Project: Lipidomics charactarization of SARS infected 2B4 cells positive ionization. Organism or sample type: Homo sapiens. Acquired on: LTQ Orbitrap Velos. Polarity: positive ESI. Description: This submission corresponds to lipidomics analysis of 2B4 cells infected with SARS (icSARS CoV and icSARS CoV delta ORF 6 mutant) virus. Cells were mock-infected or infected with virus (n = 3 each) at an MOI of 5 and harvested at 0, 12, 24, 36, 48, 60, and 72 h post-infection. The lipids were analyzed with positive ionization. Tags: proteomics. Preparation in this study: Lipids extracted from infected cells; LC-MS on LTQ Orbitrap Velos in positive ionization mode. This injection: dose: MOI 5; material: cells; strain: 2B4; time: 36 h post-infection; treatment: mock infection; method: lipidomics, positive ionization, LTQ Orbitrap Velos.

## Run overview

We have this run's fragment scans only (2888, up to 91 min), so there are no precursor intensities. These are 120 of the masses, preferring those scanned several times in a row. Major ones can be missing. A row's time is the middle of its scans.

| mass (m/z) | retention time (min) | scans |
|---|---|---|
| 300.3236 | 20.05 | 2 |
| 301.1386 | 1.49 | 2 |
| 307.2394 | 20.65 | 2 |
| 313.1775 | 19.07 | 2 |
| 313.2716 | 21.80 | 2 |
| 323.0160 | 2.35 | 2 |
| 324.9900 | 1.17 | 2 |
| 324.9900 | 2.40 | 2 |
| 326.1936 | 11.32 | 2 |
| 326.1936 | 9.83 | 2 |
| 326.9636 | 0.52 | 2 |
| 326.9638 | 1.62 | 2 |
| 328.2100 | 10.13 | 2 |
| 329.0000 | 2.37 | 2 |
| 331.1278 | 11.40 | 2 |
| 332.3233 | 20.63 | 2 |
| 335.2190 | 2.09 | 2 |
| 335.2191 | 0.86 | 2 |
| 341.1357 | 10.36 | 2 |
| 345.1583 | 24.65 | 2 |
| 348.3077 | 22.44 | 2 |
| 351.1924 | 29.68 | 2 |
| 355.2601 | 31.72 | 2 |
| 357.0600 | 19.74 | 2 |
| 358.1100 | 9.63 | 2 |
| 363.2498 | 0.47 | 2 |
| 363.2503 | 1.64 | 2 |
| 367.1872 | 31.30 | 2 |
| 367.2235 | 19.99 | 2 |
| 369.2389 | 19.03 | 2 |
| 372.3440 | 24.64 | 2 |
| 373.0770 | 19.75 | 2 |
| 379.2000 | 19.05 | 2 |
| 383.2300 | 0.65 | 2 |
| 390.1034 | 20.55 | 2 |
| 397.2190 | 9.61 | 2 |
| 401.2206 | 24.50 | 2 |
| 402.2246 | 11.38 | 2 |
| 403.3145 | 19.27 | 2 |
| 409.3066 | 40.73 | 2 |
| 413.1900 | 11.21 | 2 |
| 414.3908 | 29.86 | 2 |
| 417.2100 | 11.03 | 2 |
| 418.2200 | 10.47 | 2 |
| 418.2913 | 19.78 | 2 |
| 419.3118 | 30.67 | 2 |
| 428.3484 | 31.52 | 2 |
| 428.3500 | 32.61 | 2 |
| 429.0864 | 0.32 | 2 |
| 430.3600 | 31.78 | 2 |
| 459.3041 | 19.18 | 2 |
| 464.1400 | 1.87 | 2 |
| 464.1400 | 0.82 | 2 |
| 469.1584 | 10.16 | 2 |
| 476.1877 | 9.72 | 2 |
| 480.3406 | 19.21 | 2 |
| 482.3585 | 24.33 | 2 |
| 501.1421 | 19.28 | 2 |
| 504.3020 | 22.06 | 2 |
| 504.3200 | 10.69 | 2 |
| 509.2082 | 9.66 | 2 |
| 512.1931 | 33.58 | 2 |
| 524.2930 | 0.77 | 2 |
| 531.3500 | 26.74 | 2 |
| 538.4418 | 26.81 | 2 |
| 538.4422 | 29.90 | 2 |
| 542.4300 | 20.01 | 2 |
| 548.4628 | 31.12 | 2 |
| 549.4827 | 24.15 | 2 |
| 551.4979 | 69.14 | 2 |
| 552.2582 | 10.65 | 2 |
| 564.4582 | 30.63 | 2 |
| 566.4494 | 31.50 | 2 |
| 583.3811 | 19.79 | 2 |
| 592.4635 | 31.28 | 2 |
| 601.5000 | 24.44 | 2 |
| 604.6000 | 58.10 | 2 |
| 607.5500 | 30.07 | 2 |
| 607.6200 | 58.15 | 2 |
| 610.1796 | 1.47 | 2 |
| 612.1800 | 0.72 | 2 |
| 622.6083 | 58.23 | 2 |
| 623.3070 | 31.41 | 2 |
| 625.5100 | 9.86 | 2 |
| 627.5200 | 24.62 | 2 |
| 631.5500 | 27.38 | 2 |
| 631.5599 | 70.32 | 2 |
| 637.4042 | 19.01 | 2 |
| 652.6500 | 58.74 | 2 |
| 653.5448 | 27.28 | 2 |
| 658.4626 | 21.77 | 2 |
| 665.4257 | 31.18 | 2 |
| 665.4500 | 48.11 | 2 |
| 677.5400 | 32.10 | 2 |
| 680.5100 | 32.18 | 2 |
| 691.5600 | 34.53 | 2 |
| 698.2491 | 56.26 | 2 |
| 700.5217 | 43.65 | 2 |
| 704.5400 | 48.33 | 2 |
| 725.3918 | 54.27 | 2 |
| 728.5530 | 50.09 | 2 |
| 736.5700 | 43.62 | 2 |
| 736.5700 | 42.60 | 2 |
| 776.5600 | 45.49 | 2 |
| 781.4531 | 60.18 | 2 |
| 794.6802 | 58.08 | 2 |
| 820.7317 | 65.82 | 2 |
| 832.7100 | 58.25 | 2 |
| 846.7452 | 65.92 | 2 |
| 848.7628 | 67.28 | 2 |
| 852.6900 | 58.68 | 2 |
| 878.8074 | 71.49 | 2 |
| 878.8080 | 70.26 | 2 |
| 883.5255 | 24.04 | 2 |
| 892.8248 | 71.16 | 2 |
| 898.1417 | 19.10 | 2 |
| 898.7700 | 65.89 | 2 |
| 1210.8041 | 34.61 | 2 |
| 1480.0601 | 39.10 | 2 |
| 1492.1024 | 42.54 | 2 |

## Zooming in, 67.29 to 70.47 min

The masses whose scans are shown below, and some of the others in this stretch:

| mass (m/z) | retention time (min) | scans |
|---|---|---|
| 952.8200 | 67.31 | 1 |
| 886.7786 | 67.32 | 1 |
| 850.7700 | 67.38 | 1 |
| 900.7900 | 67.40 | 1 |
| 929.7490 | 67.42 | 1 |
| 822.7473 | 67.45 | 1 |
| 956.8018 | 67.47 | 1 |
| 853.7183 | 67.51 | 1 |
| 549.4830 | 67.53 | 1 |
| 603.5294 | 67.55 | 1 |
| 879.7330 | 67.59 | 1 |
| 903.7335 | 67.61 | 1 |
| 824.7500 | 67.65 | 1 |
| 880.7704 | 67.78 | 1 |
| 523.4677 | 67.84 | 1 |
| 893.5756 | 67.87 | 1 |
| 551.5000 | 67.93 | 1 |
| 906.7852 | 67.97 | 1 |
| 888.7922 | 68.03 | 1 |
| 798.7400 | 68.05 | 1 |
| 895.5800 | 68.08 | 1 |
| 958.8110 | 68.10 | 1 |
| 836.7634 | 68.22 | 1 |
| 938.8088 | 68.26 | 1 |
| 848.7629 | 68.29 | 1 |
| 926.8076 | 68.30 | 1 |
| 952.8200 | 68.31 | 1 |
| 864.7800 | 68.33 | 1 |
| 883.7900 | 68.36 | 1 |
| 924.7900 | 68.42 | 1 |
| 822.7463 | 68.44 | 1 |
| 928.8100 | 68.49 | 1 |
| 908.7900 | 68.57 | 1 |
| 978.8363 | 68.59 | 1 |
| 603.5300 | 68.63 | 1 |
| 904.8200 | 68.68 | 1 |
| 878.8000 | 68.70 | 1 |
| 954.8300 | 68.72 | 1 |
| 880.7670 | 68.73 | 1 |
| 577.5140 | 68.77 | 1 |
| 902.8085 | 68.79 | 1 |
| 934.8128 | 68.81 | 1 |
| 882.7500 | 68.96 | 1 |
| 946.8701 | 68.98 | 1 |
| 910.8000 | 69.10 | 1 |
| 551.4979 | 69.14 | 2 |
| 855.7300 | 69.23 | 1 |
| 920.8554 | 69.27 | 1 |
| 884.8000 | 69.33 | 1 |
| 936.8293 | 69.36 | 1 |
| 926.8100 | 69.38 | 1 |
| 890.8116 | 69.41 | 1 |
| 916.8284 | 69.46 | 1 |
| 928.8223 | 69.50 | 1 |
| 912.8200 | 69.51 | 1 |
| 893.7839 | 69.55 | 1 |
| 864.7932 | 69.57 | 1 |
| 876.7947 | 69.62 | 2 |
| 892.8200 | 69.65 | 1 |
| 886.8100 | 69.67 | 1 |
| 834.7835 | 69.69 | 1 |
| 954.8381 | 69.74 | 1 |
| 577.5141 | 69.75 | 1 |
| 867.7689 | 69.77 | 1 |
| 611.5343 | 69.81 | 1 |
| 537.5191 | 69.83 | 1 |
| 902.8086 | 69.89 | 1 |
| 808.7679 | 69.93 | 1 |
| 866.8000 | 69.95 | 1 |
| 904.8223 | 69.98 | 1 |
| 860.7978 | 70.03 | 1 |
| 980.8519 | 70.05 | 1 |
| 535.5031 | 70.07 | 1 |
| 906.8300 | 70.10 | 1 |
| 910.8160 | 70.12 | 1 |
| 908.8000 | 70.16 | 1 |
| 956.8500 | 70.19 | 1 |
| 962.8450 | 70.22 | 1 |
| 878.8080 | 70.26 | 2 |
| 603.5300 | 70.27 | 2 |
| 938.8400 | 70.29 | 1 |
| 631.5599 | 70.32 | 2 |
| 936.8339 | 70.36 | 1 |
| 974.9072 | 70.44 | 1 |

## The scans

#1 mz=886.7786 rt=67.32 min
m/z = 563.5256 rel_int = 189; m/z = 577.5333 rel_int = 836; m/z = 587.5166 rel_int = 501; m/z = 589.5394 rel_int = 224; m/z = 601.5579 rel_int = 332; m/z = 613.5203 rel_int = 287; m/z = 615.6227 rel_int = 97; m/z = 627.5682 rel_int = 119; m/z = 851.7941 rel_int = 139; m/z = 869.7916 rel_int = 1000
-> Ion formula probably C56H104NO6+.

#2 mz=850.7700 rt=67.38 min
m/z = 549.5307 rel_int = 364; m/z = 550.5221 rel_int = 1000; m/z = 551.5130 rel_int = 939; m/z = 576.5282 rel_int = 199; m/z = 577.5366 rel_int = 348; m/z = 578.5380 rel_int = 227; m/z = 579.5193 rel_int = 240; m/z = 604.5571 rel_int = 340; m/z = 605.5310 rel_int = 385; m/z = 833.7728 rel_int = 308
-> Ion formula C53H102NO6+; adduct and structure open. What was isolated is the M+2 isotope of that ion.

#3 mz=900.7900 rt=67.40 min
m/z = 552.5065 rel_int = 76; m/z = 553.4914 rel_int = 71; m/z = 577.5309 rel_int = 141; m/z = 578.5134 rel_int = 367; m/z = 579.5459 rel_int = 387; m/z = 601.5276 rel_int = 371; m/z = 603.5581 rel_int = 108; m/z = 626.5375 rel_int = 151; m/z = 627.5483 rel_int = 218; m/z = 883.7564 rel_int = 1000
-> Ion formula probably C57H106NO6+. A better scan would help confirm this.

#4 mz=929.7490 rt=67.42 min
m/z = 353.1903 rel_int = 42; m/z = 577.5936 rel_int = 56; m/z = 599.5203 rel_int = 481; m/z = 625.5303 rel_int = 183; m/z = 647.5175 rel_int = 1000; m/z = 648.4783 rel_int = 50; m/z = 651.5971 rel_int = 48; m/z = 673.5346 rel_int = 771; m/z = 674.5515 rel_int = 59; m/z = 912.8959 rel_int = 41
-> Ion formula probably C59H102NaO6+.
Peak assignments:
  599.5203 C36H71O6+
  353.1903 C17H30NaO6+

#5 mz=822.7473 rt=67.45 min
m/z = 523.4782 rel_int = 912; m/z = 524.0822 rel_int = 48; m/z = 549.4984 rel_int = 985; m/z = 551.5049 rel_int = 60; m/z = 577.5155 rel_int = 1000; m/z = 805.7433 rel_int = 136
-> Ion formula C51H100NO6+; adduct and structure open. A better scan would help confirm this.

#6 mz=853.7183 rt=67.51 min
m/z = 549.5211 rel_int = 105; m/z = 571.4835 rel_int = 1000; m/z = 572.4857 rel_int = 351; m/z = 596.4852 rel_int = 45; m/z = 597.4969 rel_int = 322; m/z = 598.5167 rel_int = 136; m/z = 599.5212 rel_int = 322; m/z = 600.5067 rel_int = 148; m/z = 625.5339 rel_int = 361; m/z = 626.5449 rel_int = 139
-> Ion formula C53H98NaO6+; adduct and structure open. A better scan would help confirm this.

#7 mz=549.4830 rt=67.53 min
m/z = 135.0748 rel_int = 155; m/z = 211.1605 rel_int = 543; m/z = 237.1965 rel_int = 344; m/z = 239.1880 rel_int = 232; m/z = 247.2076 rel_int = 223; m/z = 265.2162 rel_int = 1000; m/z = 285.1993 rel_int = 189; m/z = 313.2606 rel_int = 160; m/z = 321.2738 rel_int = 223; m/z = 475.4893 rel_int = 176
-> Ion formula probably C35H65O4+. A better scan would help confirm this.

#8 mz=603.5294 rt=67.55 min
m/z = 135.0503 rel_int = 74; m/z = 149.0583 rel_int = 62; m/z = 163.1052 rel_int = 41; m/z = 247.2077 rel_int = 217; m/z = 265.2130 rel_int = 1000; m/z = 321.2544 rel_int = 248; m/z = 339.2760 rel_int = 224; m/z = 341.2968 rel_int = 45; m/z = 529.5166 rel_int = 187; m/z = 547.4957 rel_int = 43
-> Ion formula probably C39H71O4+. A better scan would help confirm this.

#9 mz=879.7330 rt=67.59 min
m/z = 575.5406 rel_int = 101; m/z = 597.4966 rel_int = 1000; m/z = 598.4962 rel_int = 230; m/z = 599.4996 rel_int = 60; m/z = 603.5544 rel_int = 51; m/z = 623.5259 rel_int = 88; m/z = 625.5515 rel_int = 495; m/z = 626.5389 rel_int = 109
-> Ion formula probably C55H100NaO6+. Another ion of the same compound would help confirm this.

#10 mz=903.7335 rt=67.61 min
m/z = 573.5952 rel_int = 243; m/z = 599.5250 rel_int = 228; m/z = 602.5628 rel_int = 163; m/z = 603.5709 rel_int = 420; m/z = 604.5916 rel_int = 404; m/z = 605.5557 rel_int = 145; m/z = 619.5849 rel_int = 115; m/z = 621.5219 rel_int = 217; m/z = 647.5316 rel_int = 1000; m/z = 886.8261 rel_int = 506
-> Ion formula C57H100NaO6+; adduct and structure open. A better scan would help confirm this.

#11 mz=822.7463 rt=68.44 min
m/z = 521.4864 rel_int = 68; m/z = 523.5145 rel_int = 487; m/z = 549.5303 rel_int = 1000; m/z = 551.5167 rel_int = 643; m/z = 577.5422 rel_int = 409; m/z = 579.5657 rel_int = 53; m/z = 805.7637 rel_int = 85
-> Ion formula C51H100NO6+; adduct and structure open. A better scan would help confirm this.

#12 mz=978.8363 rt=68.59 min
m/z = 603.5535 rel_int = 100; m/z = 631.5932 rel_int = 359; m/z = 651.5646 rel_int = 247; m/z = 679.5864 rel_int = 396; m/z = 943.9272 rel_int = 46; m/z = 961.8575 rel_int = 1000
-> Ion formula probably C63H112NO6+. A better scan would help confirm this.

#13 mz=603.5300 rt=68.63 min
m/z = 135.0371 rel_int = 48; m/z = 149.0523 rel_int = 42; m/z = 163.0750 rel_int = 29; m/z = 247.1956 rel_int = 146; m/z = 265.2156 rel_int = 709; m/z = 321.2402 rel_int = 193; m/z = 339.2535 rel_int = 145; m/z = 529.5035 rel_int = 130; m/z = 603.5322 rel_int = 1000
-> Ion formula probably C39H71O4+. A better scan would help confirm this.

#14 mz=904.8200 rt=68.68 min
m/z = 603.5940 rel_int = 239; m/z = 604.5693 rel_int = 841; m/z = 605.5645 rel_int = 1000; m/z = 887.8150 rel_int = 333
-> Ion formula probably C57H108NO6+. What was isolated is the M+2 isotope of that ion.

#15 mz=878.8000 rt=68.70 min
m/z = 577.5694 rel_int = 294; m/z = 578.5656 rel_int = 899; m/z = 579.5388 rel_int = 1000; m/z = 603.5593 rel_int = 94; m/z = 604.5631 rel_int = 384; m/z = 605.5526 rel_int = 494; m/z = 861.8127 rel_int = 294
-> Ion formula probably C55H106NO6+. What was isolated is the M+2 isotope of that ion.

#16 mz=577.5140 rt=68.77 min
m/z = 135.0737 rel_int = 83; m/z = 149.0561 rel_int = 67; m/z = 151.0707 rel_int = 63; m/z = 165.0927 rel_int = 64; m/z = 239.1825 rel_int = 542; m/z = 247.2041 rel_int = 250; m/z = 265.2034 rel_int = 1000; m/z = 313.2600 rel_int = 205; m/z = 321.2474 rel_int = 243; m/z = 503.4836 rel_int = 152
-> Ion formula C37H69O4+; adduct and structure open. A better scan would help confirm this.

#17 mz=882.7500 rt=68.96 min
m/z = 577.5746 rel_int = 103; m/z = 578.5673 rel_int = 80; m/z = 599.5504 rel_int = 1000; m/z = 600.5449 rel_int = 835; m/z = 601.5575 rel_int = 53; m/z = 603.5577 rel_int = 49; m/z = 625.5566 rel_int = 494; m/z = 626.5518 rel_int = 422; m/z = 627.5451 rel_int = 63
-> Ion formula probably C56H100NO6+. A better scan would help confirm this.

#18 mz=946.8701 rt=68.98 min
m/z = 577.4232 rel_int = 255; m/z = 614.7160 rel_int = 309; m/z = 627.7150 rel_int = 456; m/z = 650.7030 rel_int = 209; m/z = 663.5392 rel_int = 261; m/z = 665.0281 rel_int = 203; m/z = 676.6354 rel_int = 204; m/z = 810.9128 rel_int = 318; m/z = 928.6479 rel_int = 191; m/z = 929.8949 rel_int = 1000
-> Ion formula probably C60H116NO6+.

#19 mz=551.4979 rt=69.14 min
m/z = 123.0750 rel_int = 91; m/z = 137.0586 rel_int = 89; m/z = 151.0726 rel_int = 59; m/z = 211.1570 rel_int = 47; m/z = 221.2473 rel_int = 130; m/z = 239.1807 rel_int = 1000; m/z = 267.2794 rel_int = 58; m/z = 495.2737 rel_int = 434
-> Ion formula C35H67O4+; adduct and structure open. A better scan would help confirm this.

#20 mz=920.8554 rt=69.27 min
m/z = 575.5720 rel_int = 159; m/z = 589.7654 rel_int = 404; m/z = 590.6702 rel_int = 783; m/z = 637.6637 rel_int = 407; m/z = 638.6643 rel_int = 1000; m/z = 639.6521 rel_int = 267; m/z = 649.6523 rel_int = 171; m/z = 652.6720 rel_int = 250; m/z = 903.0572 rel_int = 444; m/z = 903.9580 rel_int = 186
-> Ion formula probably C58H114NO6+.

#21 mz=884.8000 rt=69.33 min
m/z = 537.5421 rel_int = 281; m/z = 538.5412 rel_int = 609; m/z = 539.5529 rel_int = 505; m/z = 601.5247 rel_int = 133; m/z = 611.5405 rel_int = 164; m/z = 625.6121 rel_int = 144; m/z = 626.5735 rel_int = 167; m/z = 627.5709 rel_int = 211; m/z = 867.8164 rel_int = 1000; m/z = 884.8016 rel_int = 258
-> Ion formula probably C57H106NO5+. Another ion of the same compound would help confirm this.

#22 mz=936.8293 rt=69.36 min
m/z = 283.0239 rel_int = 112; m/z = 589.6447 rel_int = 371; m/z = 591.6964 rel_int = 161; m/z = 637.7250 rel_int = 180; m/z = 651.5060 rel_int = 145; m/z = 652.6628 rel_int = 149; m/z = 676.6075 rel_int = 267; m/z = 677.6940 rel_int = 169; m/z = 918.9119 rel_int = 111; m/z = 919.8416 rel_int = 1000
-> Ion formula probably C61H110NO5+. Another ion of the same compound would help confirm this.

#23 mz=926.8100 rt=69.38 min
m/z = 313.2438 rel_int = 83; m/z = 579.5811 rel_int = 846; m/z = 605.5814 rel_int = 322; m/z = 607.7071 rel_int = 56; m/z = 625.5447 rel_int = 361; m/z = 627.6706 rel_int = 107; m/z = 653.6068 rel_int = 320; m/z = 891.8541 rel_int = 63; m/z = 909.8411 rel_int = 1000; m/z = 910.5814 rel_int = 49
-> Ion formula probably C59H108NO6+.
Peak assignments:
  653.6068 C44H79NO2+•
  605.5814 C40H77O3+
  579.5811 C42H75+

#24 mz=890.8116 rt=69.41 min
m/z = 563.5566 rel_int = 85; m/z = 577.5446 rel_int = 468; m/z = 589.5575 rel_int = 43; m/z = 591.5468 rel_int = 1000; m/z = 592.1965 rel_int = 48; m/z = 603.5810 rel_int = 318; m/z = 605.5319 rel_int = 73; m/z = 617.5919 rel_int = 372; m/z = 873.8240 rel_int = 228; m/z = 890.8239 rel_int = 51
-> Ion formula probably C56H108NO6+.

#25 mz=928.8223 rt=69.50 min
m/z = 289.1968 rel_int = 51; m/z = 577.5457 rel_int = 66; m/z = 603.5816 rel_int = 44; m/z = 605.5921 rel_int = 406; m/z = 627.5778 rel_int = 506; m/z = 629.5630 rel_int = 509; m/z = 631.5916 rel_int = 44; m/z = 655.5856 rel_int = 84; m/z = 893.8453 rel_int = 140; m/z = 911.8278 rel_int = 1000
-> Ion formula C59H110NO6+; adduct and structure open. A better scan would help confirm this.

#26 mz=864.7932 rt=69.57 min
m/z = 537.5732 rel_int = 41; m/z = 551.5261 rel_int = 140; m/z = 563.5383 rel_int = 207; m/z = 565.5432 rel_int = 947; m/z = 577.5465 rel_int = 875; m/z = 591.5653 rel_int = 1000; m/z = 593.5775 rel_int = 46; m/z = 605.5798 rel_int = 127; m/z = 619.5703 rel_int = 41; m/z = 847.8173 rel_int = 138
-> Ion formula probably C54H106NO6+. A better scan would help confirm this.

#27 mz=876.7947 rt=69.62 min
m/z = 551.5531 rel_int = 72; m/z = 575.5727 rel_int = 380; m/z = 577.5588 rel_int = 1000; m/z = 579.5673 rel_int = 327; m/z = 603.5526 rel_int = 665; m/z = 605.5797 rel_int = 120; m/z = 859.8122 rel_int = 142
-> Ion formula probably C55H106NO6+.
Peak assignments:
  603.5526 C36H75O6+
  579.5673 C38H75O3+
  575.5727 C39H75O2+

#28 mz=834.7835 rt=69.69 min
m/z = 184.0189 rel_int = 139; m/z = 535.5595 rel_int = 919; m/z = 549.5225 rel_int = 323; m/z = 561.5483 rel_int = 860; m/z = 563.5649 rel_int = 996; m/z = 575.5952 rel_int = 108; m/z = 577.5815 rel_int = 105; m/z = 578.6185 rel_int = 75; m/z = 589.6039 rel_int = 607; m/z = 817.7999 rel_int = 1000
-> Ion formula probably C53H104NO5+.

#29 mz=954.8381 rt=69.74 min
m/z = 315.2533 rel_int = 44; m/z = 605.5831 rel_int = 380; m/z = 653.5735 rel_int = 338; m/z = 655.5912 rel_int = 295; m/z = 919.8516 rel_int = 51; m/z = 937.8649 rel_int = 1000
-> Ion formula probably C61H112NO6+. A better scan would help confirm this.

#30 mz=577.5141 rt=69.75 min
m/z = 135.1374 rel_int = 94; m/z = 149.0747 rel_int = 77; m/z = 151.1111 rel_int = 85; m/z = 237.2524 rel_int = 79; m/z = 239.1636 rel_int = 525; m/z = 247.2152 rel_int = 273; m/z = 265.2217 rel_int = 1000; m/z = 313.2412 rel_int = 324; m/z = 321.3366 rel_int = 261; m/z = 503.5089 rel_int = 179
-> Ion formula probably C37H69O4+. A better scan would help confirm this.

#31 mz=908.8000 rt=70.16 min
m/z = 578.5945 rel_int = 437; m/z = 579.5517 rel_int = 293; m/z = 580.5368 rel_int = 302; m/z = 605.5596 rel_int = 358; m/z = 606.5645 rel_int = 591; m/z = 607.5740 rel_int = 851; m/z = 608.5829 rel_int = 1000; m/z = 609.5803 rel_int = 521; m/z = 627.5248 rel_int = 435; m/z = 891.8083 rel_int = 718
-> Ion formula probably C59H106NO5+.

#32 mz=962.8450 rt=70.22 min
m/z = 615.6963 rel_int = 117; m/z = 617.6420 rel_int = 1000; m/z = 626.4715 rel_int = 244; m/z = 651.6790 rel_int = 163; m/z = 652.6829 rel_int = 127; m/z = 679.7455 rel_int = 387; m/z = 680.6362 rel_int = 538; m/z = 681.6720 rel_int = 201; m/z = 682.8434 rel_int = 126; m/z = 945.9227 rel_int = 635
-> Ion formula probably C63H112NO5+.

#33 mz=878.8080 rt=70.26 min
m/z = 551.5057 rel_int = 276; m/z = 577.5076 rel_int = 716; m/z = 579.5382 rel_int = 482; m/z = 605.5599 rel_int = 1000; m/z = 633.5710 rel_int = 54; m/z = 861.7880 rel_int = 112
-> Ion formula C55H108NO6+; adduct and structure open. A better scan would help confirm this.

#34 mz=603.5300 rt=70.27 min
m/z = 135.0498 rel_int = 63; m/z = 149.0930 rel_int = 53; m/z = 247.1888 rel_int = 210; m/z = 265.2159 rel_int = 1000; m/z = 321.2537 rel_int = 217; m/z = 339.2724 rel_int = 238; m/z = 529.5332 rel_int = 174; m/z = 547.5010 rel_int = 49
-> Ion formula probably C39H71O4+. A better scan would help confirm this.

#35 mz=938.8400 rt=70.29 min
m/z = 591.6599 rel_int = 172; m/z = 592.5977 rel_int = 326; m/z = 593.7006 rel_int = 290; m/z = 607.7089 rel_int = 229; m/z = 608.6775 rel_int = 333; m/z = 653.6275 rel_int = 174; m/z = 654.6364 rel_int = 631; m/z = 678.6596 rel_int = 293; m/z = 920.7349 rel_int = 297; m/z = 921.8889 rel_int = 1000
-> Ion formula probably C61H110NO5+. What was isolated is the M+2 isotope of that ion.

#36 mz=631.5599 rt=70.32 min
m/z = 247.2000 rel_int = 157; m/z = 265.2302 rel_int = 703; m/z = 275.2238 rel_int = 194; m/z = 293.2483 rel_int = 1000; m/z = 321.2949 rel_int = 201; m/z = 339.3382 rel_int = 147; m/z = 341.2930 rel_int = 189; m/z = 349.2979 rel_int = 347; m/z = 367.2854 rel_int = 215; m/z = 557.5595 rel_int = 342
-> Ion formula C41H75O4+; adduct and structure open. A better scan would help confirm this.

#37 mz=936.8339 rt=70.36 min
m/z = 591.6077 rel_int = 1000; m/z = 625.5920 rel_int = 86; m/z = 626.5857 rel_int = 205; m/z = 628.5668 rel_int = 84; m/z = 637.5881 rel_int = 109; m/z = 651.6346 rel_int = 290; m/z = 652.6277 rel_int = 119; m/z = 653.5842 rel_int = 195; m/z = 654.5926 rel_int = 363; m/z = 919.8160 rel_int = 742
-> Ion formula probably C61H110NO5+. A better scan would help confirm this.

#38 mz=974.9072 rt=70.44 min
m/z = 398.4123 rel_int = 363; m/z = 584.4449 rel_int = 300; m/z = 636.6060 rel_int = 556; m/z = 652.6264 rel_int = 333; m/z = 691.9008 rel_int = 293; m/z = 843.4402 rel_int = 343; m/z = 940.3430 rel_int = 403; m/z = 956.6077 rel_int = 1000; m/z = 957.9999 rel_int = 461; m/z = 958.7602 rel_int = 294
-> Ion formula probably C62H120NO6+. A better scan would help confirm this.

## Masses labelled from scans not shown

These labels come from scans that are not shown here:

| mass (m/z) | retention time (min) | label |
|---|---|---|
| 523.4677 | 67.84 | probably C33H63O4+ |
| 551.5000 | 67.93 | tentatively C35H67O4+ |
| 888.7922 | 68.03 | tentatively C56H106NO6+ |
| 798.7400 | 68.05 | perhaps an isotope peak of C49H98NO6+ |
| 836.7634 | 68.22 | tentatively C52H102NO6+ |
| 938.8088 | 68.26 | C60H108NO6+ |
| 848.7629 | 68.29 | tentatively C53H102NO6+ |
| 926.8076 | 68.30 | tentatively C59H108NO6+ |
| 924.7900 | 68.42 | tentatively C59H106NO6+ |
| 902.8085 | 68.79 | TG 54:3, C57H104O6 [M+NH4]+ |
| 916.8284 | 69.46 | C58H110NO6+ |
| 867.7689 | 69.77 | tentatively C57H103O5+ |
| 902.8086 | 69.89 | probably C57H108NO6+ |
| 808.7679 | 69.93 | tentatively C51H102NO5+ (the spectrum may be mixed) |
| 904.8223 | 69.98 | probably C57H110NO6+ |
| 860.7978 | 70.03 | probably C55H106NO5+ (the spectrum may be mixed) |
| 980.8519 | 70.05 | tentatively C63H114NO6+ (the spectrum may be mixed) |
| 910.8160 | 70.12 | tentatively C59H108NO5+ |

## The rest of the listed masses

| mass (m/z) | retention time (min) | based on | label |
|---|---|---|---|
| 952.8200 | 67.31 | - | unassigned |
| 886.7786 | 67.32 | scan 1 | tentatively C56H104NO6+ |
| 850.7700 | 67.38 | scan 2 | perhaps an isotope peak of C53H102NO6+ |
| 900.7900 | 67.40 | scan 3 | tentatively C57H106NO6+ |
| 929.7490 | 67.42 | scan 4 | tentatively C59H102NaO6+ |
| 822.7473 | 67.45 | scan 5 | probably C51H100NO6+ |
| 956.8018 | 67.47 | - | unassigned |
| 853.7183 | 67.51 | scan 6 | probably C53H98NaO6+ |
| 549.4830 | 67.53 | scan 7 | tentatively C35H65O4+ |
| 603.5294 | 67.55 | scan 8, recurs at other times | tentatively C39H71O4+ (perhaps background, or a peak's tail) |
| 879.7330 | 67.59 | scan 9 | tentatively C55H100NaO6+ |
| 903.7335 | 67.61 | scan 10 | probably C57H100NaO6+ |
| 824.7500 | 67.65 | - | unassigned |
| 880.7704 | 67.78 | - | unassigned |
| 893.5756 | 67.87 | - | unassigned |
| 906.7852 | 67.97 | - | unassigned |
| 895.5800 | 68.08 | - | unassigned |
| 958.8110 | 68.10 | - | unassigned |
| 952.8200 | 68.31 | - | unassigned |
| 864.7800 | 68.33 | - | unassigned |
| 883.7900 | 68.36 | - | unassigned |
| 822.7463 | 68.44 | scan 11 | probably C51H100NO6+ |
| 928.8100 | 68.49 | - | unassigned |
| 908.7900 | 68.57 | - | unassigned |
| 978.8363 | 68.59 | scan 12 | tentatively C63H112NO6+ |
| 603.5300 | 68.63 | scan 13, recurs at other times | tentatively C39H71O4+ (perhaps background, or a peak's tail) |
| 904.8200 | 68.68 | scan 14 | perhaps an isotope peak of C57H108NO6+ |
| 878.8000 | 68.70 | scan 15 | perhaps an isotope peak of C55H106NO6+ |
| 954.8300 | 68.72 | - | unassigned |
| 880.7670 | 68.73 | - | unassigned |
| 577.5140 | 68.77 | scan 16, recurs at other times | probably C37H69O4+ (perhaps background, or a peak's tail) |
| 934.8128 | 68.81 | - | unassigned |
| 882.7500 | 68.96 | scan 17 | tentatively C56H100NO6+ |
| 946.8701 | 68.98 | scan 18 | tentatively C60H116NO6+ |
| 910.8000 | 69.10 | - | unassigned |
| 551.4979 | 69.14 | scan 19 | probably C35H67O4+ |
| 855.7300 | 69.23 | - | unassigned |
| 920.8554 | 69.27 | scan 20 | tentatively C58H114NO6+ |
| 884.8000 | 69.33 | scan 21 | tentatively C57H106NO5+ |
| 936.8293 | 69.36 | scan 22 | tentatively C61H110NO5+ |
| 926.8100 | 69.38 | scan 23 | tentatively C59H108NO6+ |
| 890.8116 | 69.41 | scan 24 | tentatively C56H108NO6+ |
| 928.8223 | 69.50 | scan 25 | probably C59H110NO6+ |
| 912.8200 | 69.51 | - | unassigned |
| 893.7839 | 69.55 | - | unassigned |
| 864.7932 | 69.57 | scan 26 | tentatively C54H106NO6+ |
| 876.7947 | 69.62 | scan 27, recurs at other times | tentatively C55H106NO6+ (perhaps background, or a peak's tail) |
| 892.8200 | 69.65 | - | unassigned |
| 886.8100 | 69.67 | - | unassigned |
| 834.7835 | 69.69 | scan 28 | tentatively C53H104NO5+ |
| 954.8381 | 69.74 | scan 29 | tentatively C61H112NO6+ |
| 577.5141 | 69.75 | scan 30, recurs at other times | tentatively C37H69O4+ (perhaps background, or a peak's tail) |
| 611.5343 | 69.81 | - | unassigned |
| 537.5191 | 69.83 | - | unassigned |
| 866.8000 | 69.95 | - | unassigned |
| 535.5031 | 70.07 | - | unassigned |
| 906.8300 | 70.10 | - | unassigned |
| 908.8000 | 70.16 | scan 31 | tentatively C59H106NO5+ |
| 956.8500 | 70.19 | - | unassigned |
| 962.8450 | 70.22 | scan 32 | tentatively C63H112NO5+ |
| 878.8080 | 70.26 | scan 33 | probably C55H108NO6+ |
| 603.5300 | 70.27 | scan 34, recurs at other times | tentatively C39H71O4+ (perhaps background, or a peak's tail) |
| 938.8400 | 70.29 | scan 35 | perhaps an isotope peak of C61H110NO5+ |
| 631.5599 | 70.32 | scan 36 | probably C41H75O4+ |
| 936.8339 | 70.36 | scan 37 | tentatively C61H110NO5+ |
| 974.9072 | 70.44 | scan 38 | tentatively C62H120NO6+ |